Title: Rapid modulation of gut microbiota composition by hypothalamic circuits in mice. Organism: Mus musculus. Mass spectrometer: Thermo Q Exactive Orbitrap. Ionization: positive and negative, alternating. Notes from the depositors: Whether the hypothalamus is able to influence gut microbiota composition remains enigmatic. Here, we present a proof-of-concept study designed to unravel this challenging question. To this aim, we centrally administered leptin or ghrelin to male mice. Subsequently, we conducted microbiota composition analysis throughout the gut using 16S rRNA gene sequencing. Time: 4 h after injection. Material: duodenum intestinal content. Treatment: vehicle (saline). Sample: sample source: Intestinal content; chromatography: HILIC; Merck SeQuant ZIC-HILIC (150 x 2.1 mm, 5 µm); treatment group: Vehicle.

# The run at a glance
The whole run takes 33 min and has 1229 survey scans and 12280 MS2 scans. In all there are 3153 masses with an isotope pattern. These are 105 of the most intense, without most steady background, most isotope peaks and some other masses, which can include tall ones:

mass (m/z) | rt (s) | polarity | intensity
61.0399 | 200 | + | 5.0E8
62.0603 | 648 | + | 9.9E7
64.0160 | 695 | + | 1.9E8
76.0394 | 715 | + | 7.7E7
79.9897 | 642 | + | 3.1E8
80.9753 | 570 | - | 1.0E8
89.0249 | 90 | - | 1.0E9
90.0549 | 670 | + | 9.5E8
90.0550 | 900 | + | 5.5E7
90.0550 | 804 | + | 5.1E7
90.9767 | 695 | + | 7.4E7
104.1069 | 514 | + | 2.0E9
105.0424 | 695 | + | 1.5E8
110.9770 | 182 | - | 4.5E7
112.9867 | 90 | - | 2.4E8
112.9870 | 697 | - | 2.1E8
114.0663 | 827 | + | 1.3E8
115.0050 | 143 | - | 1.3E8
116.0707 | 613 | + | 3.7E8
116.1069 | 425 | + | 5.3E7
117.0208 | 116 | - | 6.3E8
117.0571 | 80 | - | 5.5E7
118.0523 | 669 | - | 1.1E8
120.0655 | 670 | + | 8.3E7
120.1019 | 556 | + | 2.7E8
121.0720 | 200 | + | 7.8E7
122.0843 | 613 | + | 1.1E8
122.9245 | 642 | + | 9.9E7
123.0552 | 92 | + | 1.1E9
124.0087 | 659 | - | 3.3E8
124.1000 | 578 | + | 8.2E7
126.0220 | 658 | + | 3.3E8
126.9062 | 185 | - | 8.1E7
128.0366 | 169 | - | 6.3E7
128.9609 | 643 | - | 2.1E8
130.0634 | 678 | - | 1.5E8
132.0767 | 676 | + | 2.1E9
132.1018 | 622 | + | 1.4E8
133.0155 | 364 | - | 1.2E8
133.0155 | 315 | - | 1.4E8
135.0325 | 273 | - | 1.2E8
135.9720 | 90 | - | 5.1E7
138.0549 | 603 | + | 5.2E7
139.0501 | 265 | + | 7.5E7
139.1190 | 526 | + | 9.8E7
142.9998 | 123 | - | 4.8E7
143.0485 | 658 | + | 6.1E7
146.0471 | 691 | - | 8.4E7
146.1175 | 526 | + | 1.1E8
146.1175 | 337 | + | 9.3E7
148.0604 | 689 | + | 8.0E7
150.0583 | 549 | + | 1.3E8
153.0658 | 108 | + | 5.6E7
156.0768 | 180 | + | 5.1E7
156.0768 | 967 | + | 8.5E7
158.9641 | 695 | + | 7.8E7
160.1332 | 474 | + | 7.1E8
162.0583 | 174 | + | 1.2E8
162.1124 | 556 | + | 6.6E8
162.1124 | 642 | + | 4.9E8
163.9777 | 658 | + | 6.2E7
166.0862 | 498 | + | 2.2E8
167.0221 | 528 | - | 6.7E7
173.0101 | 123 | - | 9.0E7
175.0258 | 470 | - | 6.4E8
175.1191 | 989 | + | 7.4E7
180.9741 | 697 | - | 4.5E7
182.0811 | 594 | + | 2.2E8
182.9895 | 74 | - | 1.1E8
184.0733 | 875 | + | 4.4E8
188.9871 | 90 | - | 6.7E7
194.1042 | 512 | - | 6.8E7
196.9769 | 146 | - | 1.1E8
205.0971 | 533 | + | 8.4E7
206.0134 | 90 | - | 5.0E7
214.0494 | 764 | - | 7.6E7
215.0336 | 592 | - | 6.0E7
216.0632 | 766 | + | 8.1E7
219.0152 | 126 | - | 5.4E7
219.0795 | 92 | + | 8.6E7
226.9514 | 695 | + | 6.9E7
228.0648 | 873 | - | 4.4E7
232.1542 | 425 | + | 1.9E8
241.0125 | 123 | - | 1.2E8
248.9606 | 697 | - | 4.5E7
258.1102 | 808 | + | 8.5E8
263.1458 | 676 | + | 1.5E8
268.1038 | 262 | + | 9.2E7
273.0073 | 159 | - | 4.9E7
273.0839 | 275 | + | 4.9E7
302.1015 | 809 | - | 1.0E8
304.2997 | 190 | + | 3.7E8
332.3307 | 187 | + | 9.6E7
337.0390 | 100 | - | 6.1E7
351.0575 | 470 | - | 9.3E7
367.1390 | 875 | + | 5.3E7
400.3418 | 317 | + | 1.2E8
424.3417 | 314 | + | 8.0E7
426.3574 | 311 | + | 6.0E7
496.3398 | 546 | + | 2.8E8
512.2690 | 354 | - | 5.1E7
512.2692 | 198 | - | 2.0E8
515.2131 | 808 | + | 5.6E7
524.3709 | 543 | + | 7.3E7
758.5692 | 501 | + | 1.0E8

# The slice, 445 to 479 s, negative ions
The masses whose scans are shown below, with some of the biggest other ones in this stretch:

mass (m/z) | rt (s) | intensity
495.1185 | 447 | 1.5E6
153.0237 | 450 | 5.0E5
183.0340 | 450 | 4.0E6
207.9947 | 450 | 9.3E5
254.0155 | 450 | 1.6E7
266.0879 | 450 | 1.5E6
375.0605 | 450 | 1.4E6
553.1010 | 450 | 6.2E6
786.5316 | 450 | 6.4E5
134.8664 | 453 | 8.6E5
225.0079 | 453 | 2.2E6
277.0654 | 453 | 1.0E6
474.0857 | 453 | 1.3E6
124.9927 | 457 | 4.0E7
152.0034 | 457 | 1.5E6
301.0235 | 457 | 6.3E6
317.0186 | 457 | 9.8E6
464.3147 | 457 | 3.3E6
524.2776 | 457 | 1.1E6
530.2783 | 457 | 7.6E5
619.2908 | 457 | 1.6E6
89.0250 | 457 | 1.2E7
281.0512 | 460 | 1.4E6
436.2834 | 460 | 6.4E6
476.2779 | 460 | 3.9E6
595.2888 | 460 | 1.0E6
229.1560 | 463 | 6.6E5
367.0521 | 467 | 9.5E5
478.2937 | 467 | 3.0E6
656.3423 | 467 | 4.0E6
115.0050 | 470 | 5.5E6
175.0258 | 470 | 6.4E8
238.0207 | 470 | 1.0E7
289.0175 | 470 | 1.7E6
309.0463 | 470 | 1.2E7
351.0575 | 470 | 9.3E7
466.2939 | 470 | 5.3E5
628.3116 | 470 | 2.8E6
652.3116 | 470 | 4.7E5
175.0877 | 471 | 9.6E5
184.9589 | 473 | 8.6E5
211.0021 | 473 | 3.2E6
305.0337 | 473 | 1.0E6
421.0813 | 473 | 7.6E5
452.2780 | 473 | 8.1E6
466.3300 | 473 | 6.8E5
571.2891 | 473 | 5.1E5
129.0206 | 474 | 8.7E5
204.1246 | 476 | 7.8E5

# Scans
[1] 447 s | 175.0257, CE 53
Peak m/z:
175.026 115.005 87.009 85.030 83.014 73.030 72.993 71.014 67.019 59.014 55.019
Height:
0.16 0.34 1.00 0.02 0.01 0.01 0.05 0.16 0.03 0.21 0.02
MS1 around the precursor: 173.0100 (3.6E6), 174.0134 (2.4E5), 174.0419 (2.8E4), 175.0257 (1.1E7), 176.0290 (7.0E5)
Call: Assigned product ions: 87.009 C3H3O3-, 71.014 C3H3O2-, 59.014 C2H3O2-. Composition C6H7O6-; not identified further. (p = 0.90)

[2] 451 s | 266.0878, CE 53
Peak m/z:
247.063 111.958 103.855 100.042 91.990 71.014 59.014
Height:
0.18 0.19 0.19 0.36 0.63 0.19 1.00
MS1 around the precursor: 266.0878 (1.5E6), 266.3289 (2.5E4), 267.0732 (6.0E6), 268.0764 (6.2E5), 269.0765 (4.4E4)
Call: Peaks explained: 71.014 C3H3O2-, 59.014 C2H3O2-. Composition C9H16NO8-; not identified further. (p = 1.00)

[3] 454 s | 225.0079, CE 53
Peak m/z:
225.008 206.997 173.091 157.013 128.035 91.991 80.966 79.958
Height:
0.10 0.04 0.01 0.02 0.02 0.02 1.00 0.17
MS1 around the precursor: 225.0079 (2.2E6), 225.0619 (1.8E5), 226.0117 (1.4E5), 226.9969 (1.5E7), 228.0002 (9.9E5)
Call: Tentative formulas, best first: C6H9O7S-, score 0.31. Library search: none.

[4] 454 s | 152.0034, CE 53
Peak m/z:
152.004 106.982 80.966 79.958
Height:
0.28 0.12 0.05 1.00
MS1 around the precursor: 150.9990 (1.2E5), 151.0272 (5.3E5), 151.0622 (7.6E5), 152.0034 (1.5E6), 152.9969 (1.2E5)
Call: Likely inorganic or metal-containing ion. (p = 0.80)

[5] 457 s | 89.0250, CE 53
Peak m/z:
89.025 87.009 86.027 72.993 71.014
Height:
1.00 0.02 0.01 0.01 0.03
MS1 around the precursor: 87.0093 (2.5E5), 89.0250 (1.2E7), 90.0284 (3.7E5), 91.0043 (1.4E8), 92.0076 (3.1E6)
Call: Precursor loses H2O to 71.014. Fragment formulas: 72.993 C2HO3-, 71.014 C3H3O2-. C3H5O3-; most likely C3H6O3 as [M-H]-. No structure assigned. (p = 0.83).
Ranked candidates for C3H6O3 [M-H]-:
  Lactic acid, CC(O)C(=O)O: 0.24
  1,1-dihydroxypropan-2-one, CC(=O)C(O)O: 0.08
  Dihydroxyacetone, O=C(CO)CO: 0.06
  prop-2-ene-1,1,2-triol, C=C(O)C(O)O: 0.05
  3,3-dihydroxypropanal, O=CCC(O)O: 0.04
  other: 0.53

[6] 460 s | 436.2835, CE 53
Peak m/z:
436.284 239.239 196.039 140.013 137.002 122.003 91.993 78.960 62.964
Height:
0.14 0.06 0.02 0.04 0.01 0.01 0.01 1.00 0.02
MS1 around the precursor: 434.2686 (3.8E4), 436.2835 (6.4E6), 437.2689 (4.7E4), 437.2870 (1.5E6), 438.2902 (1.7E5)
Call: Fragment formulas: 239.239 C16H31O-, 78.960 O3P-. C21H43NO6P-; most likely C21H44NO6P as [M-H]-. No structure assigned. (p = 1.00)

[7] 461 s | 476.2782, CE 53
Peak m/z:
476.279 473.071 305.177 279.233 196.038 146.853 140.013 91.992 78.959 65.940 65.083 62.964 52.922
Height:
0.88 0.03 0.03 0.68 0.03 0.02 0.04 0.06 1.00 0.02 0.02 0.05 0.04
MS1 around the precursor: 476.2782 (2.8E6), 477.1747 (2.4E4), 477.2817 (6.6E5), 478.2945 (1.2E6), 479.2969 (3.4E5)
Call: Assigned product ions: 279.233 C18H31O2-, 78.959 O3P-. Lipid: LPE 18:2 (C23H44NO7P, [M-H]-). The chain is known only by its carbons and double bonds.

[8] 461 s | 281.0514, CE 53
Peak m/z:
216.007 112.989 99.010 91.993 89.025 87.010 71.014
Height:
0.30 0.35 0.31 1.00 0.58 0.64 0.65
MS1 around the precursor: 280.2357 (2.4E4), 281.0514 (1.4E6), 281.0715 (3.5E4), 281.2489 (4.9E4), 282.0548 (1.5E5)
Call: Tentative composition C9H13O10-. This scan alone may not settle the call.

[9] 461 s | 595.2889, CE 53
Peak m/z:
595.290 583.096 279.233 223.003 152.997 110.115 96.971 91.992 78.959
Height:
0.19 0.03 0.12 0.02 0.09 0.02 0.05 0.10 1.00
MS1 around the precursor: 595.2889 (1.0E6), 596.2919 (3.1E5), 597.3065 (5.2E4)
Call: Fragments: 279.233 C18H31O2-, 78.959 O3P-. C27H48O12P-; most likely C27H49O12P as [M-H]-. No structure assigned. (p = 0.80)

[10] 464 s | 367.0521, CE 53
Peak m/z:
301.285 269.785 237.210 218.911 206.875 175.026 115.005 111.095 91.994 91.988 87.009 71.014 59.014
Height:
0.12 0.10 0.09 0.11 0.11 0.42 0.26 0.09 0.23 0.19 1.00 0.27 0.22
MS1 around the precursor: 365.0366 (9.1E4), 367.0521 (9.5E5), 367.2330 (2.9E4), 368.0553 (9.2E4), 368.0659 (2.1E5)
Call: By mass alone: 71.014 C3H3O2-, 59.014 C2H3O2-. No confident formula. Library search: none.

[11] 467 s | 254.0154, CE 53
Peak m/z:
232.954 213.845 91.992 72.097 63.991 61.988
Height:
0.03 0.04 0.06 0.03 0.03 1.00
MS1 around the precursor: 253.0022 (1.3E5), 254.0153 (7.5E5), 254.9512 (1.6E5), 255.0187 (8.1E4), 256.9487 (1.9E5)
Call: Tentative formulas, best first: C7H12NO5S2-, score 0.09. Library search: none.

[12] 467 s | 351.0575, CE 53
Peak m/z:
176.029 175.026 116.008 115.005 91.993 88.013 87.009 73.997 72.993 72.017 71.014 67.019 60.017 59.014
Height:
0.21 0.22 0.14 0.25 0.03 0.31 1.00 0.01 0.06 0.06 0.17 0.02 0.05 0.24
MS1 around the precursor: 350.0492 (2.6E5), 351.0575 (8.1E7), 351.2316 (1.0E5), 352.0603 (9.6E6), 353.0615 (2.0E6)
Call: This mass peaks at the same time as that of scan 1, and the two masses fit one molecule, C6H8O6, as [M-H]- there and [2M-H]- here. The ion is then C12H15O12-.

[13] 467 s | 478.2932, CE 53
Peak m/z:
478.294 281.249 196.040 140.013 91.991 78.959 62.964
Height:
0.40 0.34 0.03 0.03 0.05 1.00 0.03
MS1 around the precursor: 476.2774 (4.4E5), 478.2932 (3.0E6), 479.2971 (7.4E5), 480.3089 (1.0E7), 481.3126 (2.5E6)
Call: Fragment formulas: 281.249 C18H33O2-, 78.959 O3P-. LPE 18:1, C23H46NO7P, [M-H]-; lysophosphatidylethanolamine by its class-specific fragments.

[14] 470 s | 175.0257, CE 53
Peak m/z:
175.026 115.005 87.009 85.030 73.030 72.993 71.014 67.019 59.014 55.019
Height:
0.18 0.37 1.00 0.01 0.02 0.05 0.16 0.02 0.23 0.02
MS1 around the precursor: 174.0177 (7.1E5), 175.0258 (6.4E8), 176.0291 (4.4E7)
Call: Assigned ions: 87.009 C3H3O3-, 72.993 C2HO3-, 71.014 C3H3O2-, 59.014 C2H3O2-. Composition C6H7O6-; not identified further. (p = 0.90)

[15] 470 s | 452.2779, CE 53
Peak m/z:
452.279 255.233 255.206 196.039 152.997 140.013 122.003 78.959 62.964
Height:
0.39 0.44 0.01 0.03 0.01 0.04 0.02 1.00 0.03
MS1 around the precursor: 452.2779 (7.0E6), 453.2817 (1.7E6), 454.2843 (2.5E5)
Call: Assigned ions: 255.233 C16H31O2-, 78.959 O3P-. lysophosphatidylethanolamine; LPE 16:0; C21H44NO7P; [M-H]-.

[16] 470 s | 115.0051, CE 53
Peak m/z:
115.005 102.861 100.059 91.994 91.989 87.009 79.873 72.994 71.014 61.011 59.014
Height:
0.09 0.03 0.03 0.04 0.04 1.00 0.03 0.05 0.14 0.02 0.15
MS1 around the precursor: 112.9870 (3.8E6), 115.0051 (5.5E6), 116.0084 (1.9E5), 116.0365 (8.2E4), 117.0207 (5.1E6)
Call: Precursor loses CO to 87.009. By mass alone: 72.994 C2HO3-, 71.014 C3H3O2-, 59.014 C2H3O2-. No confident formula. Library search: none.

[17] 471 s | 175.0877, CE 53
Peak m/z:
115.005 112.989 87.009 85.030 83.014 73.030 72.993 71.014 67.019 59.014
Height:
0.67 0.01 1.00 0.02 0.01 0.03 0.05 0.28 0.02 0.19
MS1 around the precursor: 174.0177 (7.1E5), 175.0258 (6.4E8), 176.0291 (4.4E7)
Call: No confident formula. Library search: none. The spectrum may be mixed.

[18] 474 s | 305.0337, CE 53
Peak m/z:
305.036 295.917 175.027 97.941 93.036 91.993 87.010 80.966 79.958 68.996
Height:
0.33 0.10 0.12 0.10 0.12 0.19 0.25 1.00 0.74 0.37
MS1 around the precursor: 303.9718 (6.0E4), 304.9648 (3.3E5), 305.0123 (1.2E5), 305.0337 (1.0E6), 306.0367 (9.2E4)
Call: Fragment formulas: 87.010 C3H3O3-, 80.966 HO3S-. Tentative composition C11H13O8S-. (p = 0.66)

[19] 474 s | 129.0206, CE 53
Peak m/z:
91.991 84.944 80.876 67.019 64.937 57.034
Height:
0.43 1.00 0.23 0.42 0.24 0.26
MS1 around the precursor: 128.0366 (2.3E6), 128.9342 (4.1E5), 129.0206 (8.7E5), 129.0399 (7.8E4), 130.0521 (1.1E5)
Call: By mass alone: 67.019 C4H3O-, 57.034 C3H5O-. No confident formula. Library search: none.

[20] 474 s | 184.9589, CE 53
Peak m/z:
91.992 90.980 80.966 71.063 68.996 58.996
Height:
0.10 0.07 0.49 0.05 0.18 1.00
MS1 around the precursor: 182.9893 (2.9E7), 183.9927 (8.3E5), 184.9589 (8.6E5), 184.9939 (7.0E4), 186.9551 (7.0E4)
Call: Tentative formulas, best first: C3H5O5S2-, score 0.45. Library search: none.

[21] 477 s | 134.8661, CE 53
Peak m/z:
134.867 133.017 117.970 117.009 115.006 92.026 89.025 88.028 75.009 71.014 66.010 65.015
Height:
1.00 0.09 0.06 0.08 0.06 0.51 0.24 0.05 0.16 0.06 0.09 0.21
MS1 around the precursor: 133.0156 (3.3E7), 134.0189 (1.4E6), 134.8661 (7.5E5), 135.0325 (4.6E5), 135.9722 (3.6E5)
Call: No confident formula. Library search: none.

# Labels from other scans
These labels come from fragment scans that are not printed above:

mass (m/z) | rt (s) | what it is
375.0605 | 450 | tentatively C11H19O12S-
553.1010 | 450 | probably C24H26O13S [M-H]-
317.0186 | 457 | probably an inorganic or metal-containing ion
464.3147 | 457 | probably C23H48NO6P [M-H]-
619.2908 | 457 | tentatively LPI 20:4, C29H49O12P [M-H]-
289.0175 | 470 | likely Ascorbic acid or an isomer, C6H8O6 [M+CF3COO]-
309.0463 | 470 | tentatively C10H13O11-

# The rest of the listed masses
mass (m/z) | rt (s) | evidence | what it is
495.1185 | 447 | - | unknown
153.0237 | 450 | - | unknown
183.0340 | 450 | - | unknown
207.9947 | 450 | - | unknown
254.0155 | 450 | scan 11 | unknown
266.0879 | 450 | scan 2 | C9H16NO8-
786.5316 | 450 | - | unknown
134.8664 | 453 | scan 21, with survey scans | probably an isotope peak of 132.8691
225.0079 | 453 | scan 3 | unknown
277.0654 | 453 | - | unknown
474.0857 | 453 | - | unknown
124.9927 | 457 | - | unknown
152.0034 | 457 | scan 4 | probably an inorganic or metal-containing ion
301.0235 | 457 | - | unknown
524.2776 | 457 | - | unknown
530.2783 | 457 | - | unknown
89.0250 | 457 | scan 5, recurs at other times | probably C3H6O3 [M-H]- (perhaps background, or a peak's tail)
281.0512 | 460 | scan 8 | tentatively C9H13O10-
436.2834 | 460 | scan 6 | probably C21H44NO6P [M-H]-
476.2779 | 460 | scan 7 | LPE 18:2, C23H44NO7P [M-H]-
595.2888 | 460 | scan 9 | probably C27H49O12P [M-H]-
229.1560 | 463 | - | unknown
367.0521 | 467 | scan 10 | unknown
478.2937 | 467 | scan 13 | LPE 18:1, C23H46NO7P [M-H]-
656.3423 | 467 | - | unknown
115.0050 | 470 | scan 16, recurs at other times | unknown (perhaps background, or a peak's tail)
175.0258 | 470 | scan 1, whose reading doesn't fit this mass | unknown
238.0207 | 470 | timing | probably [M+NO3]- of the molecule that gives 289.0175 (likely Ascorbic acid or an isomer)
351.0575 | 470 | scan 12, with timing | probably [2M-H]- of the molecule that gives 289.0175 (likely Ascorbic acid or an isomer)
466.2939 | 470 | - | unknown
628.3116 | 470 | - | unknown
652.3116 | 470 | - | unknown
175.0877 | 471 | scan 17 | unknown
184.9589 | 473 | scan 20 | unknown
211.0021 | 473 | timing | probably [M+Cl]- of the molecule that gives 289.0175 (likely Ascorbic acid or an isomer)
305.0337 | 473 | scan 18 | tentatively C11H13O8S-
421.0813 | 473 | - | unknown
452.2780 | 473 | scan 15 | LPE 16:0, C21H44NO7P [M-H]-
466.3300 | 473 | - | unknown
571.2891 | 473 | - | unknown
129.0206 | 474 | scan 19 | unknown
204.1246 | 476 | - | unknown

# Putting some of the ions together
- At 470 s, 4 masses probably come from one molecule, likely Ascorbic acid or an isomer (C6H8O6): 289.0175 [M+CF3COO]-, 211.0021 [M+Cl]-, 238.0207 [M+NO3]- and 351.0575 [2M-H]-.